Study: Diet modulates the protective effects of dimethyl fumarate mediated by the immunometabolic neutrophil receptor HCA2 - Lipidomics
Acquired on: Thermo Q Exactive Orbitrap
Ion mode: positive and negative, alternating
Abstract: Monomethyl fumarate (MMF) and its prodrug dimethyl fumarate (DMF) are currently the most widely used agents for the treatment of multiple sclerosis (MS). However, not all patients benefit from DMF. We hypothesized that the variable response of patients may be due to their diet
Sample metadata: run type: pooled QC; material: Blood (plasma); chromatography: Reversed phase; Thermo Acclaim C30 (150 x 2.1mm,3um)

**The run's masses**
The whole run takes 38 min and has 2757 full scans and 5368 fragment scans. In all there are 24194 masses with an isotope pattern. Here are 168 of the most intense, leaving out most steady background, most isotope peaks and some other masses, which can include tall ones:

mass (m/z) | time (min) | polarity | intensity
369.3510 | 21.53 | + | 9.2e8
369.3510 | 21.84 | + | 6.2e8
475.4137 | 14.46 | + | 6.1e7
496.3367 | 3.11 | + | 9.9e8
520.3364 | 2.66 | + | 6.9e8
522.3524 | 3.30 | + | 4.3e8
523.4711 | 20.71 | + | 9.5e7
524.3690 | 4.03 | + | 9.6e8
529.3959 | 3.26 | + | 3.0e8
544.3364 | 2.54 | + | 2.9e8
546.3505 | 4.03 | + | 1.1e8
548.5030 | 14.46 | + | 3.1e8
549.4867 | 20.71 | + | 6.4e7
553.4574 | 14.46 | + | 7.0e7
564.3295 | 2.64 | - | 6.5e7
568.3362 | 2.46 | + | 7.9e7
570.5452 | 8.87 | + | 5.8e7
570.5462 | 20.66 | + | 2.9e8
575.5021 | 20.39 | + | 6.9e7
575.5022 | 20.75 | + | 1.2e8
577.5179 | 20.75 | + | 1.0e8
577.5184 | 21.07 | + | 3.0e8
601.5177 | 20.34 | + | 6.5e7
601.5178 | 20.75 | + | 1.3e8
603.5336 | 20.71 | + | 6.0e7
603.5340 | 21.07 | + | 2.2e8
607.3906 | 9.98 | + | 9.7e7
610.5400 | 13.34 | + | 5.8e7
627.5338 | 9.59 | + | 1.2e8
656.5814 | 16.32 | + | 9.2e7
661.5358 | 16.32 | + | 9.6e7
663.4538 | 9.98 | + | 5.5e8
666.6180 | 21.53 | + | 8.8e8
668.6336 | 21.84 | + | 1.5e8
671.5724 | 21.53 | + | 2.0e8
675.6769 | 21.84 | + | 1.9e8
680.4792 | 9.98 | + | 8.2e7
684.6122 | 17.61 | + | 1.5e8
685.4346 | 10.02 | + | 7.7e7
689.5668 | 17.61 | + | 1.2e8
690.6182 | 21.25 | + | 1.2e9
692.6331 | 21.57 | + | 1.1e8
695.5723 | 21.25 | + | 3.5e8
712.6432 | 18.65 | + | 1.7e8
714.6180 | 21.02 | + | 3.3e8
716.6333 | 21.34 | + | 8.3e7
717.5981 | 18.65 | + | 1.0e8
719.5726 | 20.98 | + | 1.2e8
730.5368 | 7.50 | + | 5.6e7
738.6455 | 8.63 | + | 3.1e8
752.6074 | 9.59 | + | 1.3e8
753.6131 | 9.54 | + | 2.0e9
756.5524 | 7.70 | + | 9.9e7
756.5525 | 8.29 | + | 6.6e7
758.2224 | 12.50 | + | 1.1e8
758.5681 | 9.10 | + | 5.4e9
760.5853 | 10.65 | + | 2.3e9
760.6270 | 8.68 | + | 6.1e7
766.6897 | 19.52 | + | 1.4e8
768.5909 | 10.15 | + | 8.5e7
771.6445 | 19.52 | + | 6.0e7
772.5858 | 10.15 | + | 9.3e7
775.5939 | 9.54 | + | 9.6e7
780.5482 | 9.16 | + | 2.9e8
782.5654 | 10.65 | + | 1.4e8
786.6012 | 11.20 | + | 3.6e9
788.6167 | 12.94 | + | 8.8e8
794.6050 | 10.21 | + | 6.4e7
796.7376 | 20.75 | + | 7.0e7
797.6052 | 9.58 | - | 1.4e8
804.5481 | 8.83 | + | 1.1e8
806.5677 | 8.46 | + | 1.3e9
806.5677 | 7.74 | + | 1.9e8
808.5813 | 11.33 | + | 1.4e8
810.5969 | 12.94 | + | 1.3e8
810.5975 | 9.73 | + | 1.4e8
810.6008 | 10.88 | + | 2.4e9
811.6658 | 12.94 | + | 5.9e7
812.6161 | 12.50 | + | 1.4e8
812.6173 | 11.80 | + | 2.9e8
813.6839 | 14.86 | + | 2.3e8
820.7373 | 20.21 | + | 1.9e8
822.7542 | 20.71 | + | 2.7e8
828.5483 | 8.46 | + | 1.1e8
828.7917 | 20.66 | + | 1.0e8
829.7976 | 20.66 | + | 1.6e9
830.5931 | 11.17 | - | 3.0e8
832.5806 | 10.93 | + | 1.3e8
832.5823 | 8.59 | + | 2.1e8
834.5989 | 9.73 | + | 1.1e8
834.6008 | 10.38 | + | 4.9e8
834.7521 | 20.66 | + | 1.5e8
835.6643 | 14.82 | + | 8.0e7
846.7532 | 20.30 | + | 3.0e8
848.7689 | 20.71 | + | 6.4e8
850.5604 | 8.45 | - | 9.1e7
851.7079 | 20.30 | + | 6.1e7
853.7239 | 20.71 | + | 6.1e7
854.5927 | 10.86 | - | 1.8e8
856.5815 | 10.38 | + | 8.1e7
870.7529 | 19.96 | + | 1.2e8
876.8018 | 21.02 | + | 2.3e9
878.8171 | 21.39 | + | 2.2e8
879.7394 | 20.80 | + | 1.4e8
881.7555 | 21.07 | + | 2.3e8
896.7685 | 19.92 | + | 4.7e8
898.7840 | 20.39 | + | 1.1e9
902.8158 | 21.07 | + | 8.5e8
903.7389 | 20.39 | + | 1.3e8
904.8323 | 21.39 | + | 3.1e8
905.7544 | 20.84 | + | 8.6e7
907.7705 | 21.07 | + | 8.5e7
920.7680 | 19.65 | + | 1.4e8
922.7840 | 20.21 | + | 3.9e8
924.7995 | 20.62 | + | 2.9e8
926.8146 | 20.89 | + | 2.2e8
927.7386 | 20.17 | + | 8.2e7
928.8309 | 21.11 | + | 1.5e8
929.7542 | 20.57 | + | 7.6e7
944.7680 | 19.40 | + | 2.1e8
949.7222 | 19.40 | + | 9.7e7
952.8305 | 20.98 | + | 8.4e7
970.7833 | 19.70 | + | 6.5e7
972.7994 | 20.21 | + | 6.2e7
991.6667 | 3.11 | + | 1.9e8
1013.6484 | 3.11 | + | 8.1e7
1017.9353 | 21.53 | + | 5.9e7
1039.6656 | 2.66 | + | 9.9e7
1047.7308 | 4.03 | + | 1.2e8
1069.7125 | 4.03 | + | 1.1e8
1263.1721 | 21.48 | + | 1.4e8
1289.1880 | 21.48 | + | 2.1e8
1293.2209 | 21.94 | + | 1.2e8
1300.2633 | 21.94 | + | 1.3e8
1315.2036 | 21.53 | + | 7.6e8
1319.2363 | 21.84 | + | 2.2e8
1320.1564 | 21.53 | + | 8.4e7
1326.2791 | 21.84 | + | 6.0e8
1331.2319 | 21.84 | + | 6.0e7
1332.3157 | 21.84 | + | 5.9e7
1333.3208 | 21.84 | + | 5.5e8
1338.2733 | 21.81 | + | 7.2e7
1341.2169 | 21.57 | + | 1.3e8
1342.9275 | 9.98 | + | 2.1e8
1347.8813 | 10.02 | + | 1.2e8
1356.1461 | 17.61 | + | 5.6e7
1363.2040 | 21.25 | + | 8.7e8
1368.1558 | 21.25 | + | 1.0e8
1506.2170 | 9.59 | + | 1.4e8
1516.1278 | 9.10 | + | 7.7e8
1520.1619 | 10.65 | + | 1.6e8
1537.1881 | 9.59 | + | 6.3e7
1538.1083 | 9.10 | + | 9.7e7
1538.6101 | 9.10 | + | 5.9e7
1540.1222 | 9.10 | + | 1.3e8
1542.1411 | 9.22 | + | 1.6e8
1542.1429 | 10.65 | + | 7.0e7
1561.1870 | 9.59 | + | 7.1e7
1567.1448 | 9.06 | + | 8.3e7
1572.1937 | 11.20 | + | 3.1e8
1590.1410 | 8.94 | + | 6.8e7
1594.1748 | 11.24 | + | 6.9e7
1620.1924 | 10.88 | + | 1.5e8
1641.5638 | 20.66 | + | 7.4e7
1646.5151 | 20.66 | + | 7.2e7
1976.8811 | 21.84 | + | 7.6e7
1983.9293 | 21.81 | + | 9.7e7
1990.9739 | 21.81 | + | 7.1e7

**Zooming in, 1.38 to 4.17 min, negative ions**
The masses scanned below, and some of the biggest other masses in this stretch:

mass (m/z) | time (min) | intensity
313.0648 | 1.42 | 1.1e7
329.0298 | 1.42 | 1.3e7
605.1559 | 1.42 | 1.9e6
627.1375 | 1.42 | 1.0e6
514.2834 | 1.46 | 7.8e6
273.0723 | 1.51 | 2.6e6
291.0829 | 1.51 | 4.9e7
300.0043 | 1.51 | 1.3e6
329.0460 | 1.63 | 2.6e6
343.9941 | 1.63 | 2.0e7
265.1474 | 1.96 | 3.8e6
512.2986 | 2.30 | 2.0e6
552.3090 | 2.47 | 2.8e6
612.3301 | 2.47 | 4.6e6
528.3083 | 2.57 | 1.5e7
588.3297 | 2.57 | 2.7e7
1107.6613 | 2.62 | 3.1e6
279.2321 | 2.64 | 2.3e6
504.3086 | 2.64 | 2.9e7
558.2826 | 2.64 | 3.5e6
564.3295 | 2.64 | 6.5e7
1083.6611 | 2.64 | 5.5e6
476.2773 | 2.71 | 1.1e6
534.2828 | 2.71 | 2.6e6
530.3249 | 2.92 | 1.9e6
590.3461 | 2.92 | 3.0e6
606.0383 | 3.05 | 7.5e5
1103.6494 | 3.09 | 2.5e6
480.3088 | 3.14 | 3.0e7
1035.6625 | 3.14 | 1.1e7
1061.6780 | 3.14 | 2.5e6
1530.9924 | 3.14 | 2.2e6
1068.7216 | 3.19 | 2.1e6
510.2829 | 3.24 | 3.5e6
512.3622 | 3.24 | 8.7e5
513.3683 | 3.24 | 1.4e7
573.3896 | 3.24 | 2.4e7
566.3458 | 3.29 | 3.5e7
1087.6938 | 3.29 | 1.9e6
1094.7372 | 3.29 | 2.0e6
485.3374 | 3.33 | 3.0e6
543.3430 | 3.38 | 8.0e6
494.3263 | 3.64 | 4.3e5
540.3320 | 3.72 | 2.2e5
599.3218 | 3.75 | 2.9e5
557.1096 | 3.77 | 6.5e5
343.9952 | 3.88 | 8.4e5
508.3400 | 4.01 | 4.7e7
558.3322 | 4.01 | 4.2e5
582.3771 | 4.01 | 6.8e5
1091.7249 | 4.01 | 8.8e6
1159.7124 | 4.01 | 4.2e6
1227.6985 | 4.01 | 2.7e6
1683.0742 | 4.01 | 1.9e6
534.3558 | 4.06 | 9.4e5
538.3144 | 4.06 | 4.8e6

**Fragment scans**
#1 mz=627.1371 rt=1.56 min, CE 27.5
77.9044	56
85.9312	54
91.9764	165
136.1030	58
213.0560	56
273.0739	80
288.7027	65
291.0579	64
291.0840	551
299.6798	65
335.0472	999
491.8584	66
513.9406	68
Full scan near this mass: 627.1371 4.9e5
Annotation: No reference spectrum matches. Tentative formulas, best first: C30H27O15-, score 0.40; C16H36O23P-, score 0.26.

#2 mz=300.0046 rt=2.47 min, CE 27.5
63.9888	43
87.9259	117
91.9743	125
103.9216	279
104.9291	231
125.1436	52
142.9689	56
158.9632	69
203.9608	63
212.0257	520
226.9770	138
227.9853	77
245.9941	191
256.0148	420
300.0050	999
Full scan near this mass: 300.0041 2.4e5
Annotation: Likely inorganic or metal-containing ion.

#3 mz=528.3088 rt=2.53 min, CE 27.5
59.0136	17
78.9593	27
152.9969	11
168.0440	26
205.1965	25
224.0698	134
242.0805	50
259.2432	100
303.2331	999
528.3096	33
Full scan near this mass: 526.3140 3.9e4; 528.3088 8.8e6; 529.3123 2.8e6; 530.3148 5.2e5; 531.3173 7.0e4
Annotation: The ion is C27H47NO7P-. Class: Glycerophospholipids.
Assigned peaks: 224.0698 C7H15NO5P-; 242.0805 C7H17NO6P-; 259.2432 C19H31-; 303.2331 C20H31O2-; 528.3096 C27H47NO7P- precursor

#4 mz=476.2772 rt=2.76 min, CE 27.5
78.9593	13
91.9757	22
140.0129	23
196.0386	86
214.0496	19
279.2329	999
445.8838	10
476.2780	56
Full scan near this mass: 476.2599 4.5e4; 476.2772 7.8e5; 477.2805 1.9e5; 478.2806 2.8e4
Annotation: LPE 18:2, C23H44NO7P, [M-H]-; lysophosphatidylethanolamine by its class-specific fragments. The chain is known only by its carbons and double bonds.
Assigned peaks: 196.0386 C5H11NO5P-; 279.2329 C18H31O2- loss of C5H12NO5P; 476.2780 C23H43NO7P- precursor

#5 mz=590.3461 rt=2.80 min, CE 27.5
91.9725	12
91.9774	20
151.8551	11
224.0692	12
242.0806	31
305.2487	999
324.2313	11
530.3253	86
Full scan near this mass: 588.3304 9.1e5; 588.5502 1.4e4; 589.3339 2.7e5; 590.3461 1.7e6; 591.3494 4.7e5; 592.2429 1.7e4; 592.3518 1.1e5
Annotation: Fragments are those of a lysophosphatidylcholine. Mass fits LPC 20:3, C28H52NO7P, as [M+HCOO]-.
Assigned peaks: 305.2487 C20H33O2-; 530.3253 C27H49NO7P- loss of C2H4O2

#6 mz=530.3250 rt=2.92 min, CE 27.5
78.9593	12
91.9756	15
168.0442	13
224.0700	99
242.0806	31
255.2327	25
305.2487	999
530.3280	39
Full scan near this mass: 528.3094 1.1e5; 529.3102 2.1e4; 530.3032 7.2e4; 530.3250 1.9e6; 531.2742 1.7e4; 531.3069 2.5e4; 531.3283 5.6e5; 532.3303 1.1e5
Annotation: Likely formula C27H50NO7P ([M-H]-, ion C27H49NO7P-). Class: Glycerophospholipids.
Chance of each structure for C27H50NO7P [M-H]-: CCCCCCCCC=CCC=CCC=CCCCC(=O)OCC(O)COP(=O)(O)OCCN(C)C (in silico) (0.12); not listed (0.88)
Assigned peaks: 224.0700 C7H15NO5P-; 305.2487 C20H33O2-; 530.3280 C27H49NO7P- precursor

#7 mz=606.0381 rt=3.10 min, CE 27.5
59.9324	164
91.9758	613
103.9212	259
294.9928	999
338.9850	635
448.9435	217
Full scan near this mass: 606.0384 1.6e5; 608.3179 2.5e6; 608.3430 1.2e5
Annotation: Likely inorganic or metal-containing ion.

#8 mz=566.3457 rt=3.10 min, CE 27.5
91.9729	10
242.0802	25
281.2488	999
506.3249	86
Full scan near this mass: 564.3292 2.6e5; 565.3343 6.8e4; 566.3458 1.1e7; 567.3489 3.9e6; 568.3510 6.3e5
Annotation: Likely formula C26H52NO7P ([M+HCOO]-, ion C27H53NO9P-). Class: Glycerophospholipids.
Assigned peaks: 281.2488 C18H33O2-; 506.3249 C25H49NO7P- loss of C2H4O2

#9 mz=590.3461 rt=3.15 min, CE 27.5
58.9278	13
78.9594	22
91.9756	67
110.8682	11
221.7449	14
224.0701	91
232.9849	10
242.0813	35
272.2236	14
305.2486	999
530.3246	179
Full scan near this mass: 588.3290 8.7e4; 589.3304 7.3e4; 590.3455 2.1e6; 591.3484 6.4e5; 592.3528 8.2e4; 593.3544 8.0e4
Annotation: LPC 20:3, C28H52NO7P, [M+HCOO]-; lysophosphatidylcholine by its class-specific fragments.
Assigned peaks: 224.0701 C7H15NO5P-; 305.2486 C20H33O2-; 530.3246 C27H49NO7P- loss of C2H4O2

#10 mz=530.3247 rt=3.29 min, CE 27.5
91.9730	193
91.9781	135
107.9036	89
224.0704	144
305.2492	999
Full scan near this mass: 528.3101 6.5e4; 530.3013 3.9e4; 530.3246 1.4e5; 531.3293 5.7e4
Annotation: Elutes with scan 9, which has this ion among its fragments, so it may be a piece formed before the scan. Without that clue: Likely formula C27H50NO7P ([M-H]-, ion C27H49NO7P-). Class: Glycerophospholipids. This scan alone may not settle the call.
Chance of each structure for C27H50NO7P [M-H]-: CCCCCCCCC=CCC=CCC=CCCCC(=O)OCC(O)COP(=O)(O)OCCN(C)C (in silico) (0.09); not listed (0.91)
Assigned peaks: 224.0704 C7H15NO5P-; 305.2492 C20H33O2-

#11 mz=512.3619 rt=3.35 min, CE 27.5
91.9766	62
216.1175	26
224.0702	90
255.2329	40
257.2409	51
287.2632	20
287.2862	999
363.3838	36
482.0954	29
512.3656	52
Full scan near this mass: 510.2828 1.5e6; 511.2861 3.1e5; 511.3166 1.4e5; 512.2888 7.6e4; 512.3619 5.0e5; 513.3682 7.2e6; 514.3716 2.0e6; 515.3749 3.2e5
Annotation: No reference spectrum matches. Formula: undetermined.

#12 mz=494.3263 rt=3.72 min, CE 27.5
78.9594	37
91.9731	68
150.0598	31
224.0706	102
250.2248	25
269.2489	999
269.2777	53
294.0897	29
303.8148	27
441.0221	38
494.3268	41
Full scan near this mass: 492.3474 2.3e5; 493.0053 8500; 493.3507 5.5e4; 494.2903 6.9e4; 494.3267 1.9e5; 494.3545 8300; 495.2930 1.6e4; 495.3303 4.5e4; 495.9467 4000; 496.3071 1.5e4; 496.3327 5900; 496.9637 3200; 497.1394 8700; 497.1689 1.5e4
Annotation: Likely formula C24H50NO7P ([M-H]-, ion C24H49NO7P-). Class: Glycerophospholipids.
Assigned peaks: 269.2489 C17H33O2-; 494.3268 C24H49NO7P- precursor

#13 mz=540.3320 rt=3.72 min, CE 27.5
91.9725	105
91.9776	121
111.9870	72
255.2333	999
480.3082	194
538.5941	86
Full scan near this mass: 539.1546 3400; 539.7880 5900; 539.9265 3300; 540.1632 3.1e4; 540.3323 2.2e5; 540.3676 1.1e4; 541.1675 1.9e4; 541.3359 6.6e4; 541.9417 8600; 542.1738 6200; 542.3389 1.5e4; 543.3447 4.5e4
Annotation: Level 3: LPC 16:0 | C24H50NO7P | [M+HCOO]-.
Assigned peaks: 255.2333 C16H31O2-; 480.3082 C23H47NO7P- loss of C2H4O2

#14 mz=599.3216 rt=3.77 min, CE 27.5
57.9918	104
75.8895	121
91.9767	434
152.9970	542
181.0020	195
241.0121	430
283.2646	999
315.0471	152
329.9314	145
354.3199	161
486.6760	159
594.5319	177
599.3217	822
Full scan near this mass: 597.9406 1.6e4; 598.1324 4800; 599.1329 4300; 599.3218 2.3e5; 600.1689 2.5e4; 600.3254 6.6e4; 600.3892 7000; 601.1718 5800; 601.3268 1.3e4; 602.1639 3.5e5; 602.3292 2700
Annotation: [M-H]- of LPI 18:0, C27H53O12P (rule-based lipid annotation).
Assigned peaks: 152.9970 C3H6O5P-; 241.0121 C6H10O8P-; 283.2646 C18H35O2-; 599.3217 C27H52O12P- precursor

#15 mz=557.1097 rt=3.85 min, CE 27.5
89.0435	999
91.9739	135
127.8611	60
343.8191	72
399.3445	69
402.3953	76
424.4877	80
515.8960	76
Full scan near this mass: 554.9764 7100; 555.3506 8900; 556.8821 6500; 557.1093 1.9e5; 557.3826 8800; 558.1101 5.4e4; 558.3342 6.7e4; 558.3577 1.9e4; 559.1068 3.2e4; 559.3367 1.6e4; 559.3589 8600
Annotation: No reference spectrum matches. Tentative formulas, best first: C27H25O11S-, score 0.20.

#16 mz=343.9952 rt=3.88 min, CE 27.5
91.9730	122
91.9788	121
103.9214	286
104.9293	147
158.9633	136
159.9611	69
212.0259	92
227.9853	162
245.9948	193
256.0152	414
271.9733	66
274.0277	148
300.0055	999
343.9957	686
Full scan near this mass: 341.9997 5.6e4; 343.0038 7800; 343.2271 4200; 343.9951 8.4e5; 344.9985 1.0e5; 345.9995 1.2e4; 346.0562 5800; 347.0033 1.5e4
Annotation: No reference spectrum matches. Formula: undetermined. Losses from the precursor: CO2 to 300.0055.

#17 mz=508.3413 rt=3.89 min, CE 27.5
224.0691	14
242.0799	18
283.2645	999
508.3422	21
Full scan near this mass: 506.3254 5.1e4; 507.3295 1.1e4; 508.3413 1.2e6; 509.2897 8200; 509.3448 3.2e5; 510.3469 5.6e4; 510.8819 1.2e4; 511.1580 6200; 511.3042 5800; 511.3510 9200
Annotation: Likely formula C25H52NO7P ([M-H]-, ion C25H51NO7P-). Class: Glycerophospholipids.
Chance of each structure for C25H52NO7P [M-H]-: CCCCCCCCCCCCCCCCCC(=O)OCC(O)COP(=O)(O)OCCN(C)C (0.47); not listed (0.53)
Assigned peaks: 283.2645 C18H35O2-; 508.3422 C25H51NO7P- precursor

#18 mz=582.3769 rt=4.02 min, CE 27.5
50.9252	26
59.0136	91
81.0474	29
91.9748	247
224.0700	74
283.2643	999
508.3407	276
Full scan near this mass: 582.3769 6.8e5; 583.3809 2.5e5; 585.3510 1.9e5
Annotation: Likely the lipid LPC 18:0 (C26H54NO7P, [M+CH3COO]-).
Assigned peaks: 59.0136 C2H3O2-; 224.0700 C7H15NO5P-; 283.2643 C18H35O2-; 508.3407 C25H51NO7P- loss of C3H6O2

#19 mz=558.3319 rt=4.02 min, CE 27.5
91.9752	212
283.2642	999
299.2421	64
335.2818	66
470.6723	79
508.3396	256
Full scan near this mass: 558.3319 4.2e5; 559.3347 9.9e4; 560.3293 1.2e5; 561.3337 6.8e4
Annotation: Elutes with scan 18, and together they fit one molecule, C26H54NO7P, as [M+CH3COO]- there and [M+Cl]- here. Likely the lipid LPC 18:0 (C26H54NO7P, [M+Cl]-).
Assigned peaks: 283.2642 C18H35O2-

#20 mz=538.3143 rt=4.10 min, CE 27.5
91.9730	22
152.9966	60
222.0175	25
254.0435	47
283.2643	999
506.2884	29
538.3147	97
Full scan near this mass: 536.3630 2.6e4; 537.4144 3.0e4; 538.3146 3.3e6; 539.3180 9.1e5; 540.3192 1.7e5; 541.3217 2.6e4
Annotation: The ion is C25H49NO9P-. Class: Glycerophospholipids.
Assigned peaks: 152.9966 C3H6O5P-; 254.0435 C7H13NO7P-; 283.2643 C18H35O2-; 538.3147 C25H49NO9P- precursor

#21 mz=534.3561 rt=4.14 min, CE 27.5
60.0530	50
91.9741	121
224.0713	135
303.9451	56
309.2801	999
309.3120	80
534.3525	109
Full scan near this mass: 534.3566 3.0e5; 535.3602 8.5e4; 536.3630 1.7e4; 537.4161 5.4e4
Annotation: Likely formula C27H54NO7P ([M-H]-, ion C27H53NO7P-).
Chance of each structure for C27H54NO7P [M-H]-: CCCCCCCCC=CCCCCCCCCCC(=O)OCC(O)COP(=O)(O)OCCN(C)C (in silico) (0.13); CC(=CC(=O)OCC(O)COP(=O)(O)OCCN(C)C)CCCC(C)CCCC(C)CCCC(C)C (in silico) (0.04); not listed (0.83)
Assigned peaks: 309.2801 C20H37O2-; 534.3525 C27H53NO7P- precursor

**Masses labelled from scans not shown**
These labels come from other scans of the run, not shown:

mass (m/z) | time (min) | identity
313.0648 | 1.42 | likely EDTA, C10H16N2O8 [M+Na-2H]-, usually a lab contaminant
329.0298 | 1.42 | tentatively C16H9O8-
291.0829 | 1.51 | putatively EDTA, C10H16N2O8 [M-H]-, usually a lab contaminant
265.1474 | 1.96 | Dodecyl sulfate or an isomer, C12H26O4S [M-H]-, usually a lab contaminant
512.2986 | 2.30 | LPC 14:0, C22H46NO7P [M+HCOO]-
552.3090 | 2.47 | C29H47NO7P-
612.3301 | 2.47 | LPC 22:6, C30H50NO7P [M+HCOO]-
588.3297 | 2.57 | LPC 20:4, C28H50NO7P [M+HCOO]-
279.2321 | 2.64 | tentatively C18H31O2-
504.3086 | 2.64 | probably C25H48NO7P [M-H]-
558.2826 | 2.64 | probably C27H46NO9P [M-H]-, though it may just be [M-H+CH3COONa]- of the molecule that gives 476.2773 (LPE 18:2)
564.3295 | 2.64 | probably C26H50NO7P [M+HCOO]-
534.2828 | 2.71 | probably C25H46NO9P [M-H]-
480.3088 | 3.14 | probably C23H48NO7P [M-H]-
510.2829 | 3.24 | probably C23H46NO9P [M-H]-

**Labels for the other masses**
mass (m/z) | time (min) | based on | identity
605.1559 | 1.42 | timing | probably [2M+Na-2H]- of the molecule that gives 313.0648 (likely EDTA), usually a lab contaminant
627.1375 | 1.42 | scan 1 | unknown
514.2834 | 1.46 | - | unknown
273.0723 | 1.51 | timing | probably [M-H-H2O]- of the molecule that gives 291.0829 (putatively EDTA), usually a lab contaminant
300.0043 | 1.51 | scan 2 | probably an inorganic or metal-containing ion
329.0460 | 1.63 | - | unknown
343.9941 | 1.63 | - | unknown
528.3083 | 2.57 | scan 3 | C27H47NO7P-
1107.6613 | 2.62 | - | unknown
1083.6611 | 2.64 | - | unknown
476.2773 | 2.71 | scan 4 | LPE 18:2, C23H44NO7P [M-H]-
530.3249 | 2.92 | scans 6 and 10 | probably C27H50NO7P [M-H]-
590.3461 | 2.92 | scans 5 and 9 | LPC 20:3, C28H52NO7P [M+HCOO]-
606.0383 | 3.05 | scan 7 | probably an inorganic or metal-containing ion
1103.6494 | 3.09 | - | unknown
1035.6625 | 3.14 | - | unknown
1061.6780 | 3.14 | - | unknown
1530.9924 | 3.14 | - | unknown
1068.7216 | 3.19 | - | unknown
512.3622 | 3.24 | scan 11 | unknown
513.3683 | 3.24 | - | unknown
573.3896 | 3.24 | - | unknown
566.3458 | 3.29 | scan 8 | probably C26H52NO7P [M+HCOO]-
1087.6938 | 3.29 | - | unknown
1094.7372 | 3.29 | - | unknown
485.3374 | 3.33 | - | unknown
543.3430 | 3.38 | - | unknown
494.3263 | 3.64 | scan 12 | probably C24H50NO7P [M-H]-
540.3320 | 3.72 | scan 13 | LPC 16:0, C24H50NO7P [M+HCOO]-
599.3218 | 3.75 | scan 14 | LPI 18:0, C27H53O12P [M-H]-
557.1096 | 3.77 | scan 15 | unknown
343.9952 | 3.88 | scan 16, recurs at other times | unknown (perhaps background, or a peak's tail)
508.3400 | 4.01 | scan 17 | probably C25H52NO7P [M-H]-
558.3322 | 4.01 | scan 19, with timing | probably [M+Cl]- of the molecule that gives 582.3771 (likely LPC 18:0)
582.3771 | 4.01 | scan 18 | likely LPC 18:0, C26H54NO7P [M+CH3COO]-
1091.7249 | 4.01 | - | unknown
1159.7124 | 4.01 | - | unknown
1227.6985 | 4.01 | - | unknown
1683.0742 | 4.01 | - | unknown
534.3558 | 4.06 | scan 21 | probably C27H54NO7P [M-H]-
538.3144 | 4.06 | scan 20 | C25H49NO9P-

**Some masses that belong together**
- At 1.42 min, 2 masses probably come from one molecule, likely EDTA (C10H16N2O8), usually a lab contaminant: 313.0648 [M+Na-2H]- and 605.1559 [2M+Na-2H]-.
- At 1.51 min, 2 masses probably come from one molecule, putatively EDTA (C10H16N2O8), usually a lab contaminant: 291.0829 [M-H]- and 273.0723 [M-H-H2O]-.
- At 4.01 min, 2 masses probably come from one molecule, likely LPC 18:0 (C26H54NO7P): 582.3771 [M+CH3COO]- and 558.3322 [M+Cl]-.